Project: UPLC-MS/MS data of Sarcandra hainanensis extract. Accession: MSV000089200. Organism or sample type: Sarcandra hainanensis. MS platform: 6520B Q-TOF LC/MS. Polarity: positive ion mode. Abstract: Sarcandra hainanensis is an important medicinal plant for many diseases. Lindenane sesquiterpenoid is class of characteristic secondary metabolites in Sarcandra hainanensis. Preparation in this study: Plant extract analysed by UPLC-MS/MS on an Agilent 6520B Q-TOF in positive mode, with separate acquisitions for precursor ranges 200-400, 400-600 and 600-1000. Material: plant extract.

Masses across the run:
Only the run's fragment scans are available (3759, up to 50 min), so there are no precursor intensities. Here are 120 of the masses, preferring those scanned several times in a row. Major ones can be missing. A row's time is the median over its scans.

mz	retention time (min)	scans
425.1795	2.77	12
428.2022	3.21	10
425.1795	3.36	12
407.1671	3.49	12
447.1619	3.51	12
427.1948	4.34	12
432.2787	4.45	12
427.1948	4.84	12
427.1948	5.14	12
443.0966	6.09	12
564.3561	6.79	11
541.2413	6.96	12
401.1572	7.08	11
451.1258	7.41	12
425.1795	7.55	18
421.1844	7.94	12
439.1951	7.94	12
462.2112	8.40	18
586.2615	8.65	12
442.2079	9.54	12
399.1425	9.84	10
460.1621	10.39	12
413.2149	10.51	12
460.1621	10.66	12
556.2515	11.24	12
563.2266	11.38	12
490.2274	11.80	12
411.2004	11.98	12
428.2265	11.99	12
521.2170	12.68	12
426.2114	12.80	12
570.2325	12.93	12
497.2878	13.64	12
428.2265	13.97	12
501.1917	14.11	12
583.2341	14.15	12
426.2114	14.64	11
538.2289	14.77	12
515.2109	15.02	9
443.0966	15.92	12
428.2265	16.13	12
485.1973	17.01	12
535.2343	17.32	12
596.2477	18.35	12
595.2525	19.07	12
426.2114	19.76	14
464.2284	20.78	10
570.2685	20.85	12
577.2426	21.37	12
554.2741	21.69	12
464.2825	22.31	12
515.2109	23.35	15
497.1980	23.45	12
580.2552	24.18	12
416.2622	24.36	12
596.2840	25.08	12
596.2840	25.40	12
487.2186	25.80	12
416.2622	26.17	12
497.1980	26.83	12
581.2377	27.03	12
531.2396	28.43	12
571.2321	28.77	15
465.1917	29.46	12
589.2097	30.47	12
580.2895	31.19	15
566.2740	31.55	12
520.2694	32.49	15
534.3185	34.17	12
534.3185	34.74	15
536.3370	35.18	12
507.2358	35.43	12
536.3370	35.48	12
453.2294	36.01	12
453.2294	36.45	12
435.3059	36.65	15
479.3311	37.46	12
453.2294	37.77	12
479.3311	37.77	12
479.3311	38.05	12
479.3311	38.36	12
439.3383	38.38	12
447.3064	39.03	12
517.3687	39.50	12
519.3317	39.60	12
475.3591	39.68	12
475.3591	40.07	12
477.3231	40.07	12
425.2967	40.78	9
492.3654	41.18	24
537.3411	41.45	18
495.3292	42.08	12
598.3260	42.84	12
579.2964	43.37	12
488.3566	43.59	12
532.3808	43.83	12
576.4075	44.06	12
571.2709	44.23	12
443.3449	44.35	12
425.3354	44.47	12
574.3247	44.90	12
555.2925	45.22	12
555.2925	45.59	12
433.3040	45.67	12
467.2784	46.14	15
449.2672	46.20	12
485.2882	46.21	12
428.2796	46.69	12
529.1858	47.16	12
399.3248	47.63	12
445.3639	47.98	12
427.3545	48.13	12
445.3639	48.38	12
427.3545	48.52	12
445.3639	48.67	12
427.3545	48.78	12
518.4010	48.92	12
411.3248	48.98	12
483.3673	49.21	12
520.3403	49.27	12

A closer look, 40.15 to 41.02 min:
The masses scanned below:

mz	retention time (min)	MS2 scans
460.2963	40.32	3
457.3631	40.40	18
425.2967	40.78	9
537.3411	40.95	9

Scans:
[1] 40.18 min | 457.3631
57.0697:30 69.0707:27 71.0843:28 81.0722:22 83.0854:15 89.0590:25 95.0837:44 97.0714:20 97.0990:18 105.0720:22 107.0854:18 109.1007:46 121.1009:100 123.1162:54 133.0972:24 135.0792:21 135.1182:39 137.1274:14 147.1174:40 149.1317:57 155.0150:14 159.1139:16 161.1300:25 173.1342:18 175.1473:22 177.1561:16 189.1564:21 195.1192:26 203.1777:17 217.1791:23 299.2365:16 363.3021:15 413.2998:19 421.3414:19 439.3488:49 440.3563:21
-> Composition C30H49O3+; not identified further. (p = 0.95).
Fragment ions: 421.3414 = C30H45O+ loss of 2 H2O; 413.2998 = C27H41O3+ loss of C3H8; 363.3021 = C27H39+; 299.2365 = C21H31O+; 217.1791 = C12H25O3+; 203.1777 = C15H23+; 175.1473 = C13H19+; 149.1317 = C11H17+; 135.0792 = C9H11O+; 123.1162 = C9H15+; 121.1009 = C9H13+; 109.1007 = C8H13+; 107.0854 = C8H11+; 83.0854 = C6H11+; 71.0843 = C5H11+; 69.0707 = C5H9+; 57.0697 = C4H9+

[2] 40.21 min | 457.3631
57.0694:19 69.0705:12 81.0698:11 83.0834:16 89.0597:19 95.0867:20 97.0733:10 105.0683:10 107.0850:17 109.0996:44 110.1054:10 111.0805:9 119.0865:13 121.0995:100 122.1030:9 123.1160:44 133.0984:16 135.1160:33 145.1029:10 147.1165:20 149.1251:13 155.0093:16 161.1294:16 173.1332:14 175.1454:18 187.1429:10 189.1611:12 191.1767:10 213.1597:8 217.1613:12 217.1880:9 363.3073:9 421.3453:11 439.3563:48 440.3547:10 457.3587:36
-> Composition C30H49O3+; not identified further. (p = 0.95).
Fragment ions: 439.3563 = C30H47O2+ loss of H2O; 421.3453 = C30H45O+ loss of 2 H2O; 147.1165 = C11H15+; 135.1160 = C10H15+; 123.1160 = C9H15+; 121.0995 = C9H13+; 111.0805 = C7H11O+; 109.0996 = C8H13+; 107.0850 = C8H11+; 105.0683 = C8H9+; 81.0698 = C6H9+; 69.0705 = C5H9+; 57.0694 = C4H9+

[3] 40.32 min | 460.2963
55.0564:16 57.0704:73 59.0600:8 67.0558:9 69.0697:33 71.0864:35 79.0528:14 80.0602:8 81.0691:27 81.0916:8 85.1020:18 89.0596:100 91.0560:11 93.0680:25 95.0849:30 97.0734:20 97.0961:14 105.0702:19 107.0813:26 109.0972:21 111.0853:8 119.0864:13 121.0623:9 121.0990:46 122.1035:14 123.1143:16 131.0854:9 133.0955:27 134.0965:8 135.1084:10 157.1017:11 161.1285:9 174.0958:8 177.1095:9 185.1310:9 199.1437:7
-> Low-mass fragments fit 133.0955 C5H13N2O2+, 131.0854 C10H11+, 105.0702 C8H9+, 95.0849 C7H11+, 89.0596 C4H9O2+, 85.1020 C6H13+, 81.0691 C6H9+, 71.0864 C5H11+, 69.0697 C5H9+, 59.0600 C2H7N2+, 57.0704 C4H9+. Formula: undetermined. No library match.

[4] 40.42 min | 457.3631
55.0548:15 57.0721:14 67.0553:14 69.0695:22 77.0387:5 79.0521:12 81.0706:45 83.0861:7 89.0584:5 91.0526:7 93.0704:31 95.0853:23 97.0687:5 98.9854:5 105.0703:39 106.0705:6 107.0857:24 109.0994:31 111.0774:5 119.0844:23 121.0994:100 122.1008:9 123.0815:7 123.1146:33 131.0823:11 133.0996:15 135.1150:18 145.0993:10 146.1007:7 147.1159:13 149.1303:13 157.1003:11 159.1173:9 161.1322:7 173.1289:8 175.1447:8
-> Ion formula probably C30H49O3+. (p = 0.85). Class: Prenol lipids.
Fragment ions: 161.1322 = C12H17+; 157.1003 = C12H13+; 147.1159 = C11H15+; 145.0993 = C11H13+; 135.1150 = C10H15+; 133.0996 = C10H13+; 121.0994 = C9H13+; 119.0844 = C9H11+; 109.0994 = C8H13+; 107.0857 = C8H11+; 105.0703 = C8H9+; 95.0853 = C7H11+; 93.0704 = C7H9+; 91.0526 = C7H7+; 83.0861 = C6H11+; 81.0706 = C6H9+; 77.0387 = C6H5+; 69.0695 = C5H9+; 55.0548 = C4H7+

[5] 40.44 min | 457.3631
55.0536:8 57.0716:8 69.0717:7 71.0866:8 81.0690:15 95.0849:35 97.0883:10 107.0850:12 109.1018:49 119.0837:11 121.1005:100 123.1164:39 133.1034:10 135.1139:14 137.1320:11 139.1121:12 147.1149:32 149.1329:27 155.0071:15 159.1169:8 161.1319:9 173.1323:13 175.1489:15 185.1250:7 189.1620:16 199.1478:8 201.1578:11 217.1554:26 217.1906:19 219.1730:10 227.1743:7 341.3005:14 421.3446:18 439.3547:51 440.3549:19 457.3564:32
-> Composition C30H49O3+; not identified further. (p = 0.94).
Fragment ions: 439.3547 = C30H47O2+ loss of H2O; 421.3446 = C30H45O+ loss of 2 H2O; 219.1730 = C15H23O+; 199.1478 = C15H19+; 189.1620 = C14H21+; 173.1323 = C13H17+; 161.1319 = C12H17+; 159.1169 = C12H15+; 149.1329 = C11H17+; 147.1149 = C11H15+; 139.1121 = C9H15O+; 137.1320 = C10H17+; 123.1164 = C9H15+; 121.1005 = C9H13+; 119.0837 = C9H11+; 109.1018 = C8H13+; 107.0850 = C8H11+; 95.0849 = C7H11+; 81.0690 = C6H9+; 55.0536 = C4H7+

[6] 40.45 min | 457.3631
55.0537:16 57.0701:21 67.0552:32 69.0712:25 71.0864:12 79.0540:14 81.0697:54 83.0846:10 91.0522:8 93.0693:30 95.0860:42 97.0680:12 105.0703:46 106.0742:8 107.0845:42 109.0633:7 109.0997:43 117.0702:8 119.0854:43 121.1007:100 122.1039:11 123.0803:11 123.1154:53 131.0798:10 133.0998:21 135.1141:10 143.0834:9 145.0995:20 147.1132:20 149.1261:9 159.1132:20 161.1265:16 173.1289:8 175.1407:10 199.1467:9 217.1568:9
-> Ion formula probably C30H49O3+. (p = 0.85). Class: Prenol lipids.
Fragment ions: 217.1568 = C15H21O+; 199.1467 = C15H19+; 145.0995 = C11H13+; 133.0998 = C10H13+; 123.1154 = C9H15+; 123.0803 = C8H11O+; 121.1007 = C9H13+; 119.0854 = C9H11+; 117.0702 = C9H9+; 109.0997 = C8H13+; 109.0633 = C7H9O+; 107.0845 = C8H11+; 105.0703 = C8H9+; 95.0860 = C7H11+; 93.0693 = C7H9+; 83.0846 = C6H11+; 81.0697 = C6H9+; 79.0540 = C6H7+; 71.0864 = C5H11+; 57.0701 = C4H9+; 55.0537 = C4H7+

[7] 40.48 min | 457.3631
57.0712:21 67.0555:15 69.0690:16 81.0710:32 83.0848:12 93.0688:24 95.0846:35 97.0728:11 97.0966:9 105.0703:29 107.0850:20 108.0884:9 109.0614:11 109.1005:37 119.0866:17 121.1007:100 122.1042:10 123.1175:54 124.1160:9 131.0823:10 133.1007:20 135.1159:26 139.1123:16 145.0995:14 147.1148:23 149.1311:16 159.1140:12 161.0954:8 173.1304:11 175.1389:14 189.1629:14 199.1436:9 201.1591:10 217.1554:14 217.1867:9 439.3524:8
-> C30H49O3+; most likely C30H48O3 as [M+H]+. No structure assigned. (p = 0.71).
Fragment ions: 439.3524 = C30H47O2+ loss of H2O; 189.1629 = C14H21+; 173.1304 = C13H17+; 161.0954 = C11H13O+; 149.1311 = C11H17+; 145.0995 = C11H13+; 139.1123 = C9H15O+; 135.1159 = C10H15+; 133.1007 = C10H13+; 123.1175 = C9H15+; 121.1007 = C9H13+; 109.1005 = C8H13+; 107.0850 = C8H11+; 105.0703 = C8H9+; 95.0846 = C7H11+; 93.0688 = C7H9+; 83.0848 = C6H11+; 69.0690 = C5H9+

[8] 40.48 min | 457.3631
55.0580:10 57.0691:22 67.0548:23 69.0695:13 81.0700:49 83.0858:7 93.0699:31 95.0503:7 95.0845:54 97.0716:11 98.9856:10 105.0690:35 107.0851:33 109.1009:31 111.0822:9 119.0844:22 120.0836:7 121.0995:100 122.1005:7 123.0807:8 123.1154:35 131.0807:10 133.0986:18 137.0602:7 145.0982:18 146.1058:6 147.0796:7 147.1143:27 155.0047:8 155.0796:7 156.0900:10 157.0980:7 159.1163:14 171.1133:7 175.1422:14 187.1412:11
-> Ion formula probably C30H49O3+. (p = 0.85). Class: Prenol lipids.
Fragment ions: 159.1163 = C12H15+; 147.0796 = C10H11O+; 137.0602 = C8H9O2+; 123.1154 = C9H15+; 123.0807 = C8H11O+; 121.0995 = C9H13+; 119.0844 = C9H11+; 109.1009 = C8H13+; 107.0851 = C8H11+; 105.0690 = C8H9+; 95.0845 = C7H11+; 93.0699 = C7H9+; 83.0858 = C6H11+; 81.0700 = C6H9+; 69.0695 = C5H9+; 67.0548 = C5H7+; 57.0691 = C4H9+

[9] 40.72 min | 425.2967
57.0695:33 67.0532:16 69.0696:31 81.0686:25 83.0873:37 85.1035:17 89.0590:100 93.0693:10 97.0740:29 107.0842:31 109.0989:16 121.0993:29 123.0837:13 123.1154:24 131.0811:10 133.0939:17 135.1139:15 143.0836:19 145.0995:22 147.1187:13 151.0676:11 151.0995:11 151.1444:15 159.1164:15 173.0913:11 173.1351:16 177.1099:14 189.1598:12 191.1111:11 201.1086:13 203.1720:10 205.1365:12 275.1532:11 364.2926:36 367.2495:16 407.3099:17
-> Low-mass fragments fit 159.1164 C12H15+, 93.0693 C7H9+, 89.0590 C4H9O2+, 69.0696 C5H9+, 57.0695 C4H9+. Formula: undetermined. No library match.

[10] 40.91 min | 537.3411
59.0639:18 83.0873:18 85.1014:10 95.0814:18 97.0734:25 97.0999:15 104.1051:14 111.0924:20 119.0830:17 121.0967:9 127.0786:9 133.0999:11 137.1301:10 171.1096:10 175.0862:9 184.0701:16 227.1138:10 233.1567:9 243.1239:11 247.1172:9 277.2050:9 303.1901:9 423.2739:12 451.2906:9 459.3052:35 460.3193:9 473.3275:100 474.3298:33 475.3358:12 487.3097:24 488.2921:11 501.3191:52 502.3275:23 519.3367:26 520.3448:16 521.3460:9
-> Composition C30H49O8+; not identified further. (p = 0.90).
Fragment ions: 502.3275 = C30H46O6+•; 501.3191 = C30H45O6+ loss of 2 H2O; 473.3275 = C29H45O5+ loss of CH2O2 + H2O; 459.3052 = C28H43O5+ loss of C2H6O3; 423.2739 = C24H39O6+; 247.1172 = C11H19O6+; 133.0999 = C10H13+; 97.0999 = C7H13+; 85.1014 = C6H13+

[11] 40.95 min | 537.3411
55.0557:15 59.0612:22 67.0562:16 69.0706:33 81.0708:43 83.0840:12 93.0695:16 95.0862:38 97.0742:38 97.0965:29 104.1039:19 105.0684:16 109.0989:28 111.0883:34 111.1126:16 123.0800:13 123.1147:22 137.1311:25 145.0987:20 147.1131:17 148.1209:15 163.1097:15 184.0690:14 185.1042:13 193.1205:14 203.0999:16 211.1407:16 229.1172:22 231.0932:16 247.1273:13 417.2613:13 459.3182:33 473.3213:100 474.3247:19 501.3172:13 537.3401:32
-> Ion formula probably C30H49O8+. This scan alone may not settle the call. Much of the strong signal is not assigned to this ion.

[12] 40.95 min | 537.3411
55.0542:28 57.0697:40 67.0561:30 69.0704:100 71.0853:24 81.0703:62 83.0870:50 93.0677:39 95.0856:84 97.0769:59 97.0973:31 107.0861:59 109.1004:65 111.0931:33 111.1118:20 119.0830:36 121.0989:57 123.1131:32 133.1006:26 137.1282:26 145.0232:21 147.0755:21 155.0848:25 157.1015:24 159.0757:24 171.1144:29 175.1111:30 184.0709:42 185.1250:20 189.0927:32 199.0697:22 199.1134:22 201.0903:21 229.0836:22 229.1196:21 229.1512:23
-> Low-mass fragments fit 157.1015 C12H13+, 155.0848 C12H11+, 133.1006 C10H13+, 109.1004 C8H13+, 107.0861 C8H11+, 95.0856 C7H11+, 81.0703 C6H9+, 71.0853 C5H11+, 69.0704 C5H9+, 57.0697 C4H9+, 55.0542 C4H7+. Formula: undetermined. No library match.

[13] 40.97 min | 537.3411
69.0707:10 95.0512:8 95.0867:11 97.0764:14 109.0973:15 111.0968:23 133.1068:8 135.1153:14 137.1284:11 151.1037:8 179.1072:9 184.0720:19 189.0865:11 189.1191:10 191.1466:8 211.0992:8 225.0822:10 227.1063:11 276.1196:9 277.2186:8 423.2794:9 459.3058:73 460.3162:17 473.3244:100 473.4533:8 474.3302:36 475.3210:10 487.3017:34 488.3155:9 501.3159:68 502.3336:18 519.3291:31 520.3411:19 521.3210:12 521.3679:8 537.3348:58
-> Ion formula probably C30H49O8+. (p = 0.88).
Fragment ions: 537.3348 = precursor; 519.3291 = C30H47O7+ loss of H2O; 501.3159 = C30H45O6+ loss of 2 H2O; 487.3017 = C29H43O6+; 473.3244 = C29H45O5+ loss of CH2O2 + H2O; 460.3162 = C28H44O5+•; 459.3058 = C28H43O5+ loss of C2H6O3; 227.1063 = C15H15O2+; 135.1153 = C10H15+; 69.0707 = C5H9+

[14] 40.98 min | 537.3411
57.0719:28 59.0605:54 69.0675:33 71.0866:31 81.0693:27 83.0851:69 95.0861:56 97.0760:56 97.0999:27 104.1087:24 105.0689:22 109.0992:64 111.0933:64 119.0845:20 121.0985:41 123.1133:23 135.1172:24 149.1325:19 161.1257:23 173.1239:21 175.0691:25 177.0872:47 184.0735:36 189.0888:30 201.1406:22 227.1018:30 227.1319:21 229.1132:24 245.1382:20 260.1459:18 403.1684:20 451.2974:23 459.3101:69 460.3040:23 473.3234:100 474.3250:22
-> Losses from the precursor: CH2O2 + H2O to 473.3234. Low-mass fragments fit 149.1325 C11H17+, 135.1172 C10H15+, 119.0845 C9H11+, 97.0999 C7H13+, 97.0760 C5H9N2+, 95.0861 C7H11+, 83.0851 C6H11+, 81.0693 C6H9+, 59.0605 C2H7N2+. Formula: undetermined. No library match.

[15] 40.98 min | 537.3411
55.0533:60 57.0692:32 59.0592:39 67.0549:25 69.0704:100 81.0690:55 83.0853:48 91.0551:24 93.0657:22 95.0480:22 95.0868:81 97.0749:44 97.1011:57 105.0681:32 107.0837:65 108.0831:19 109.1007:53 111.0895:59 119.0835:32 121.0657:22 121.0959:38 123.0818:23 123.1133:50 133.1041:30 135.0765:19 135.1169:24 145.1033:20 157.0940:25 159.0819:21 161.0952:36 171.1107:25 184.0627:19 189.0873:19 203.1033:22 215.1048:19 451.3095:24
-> Ion formula probably C30H49O8+.

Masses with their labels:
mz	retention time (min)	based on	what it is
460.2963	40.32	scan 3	unassigned
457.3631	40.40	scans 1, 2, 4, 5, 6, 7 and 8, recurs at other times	probably C30H48O3 [M+H]+ (perhaps background, or a peak's tail)
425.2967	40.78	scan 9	unassigned
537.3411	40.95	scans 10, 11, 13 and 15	C30H49O8+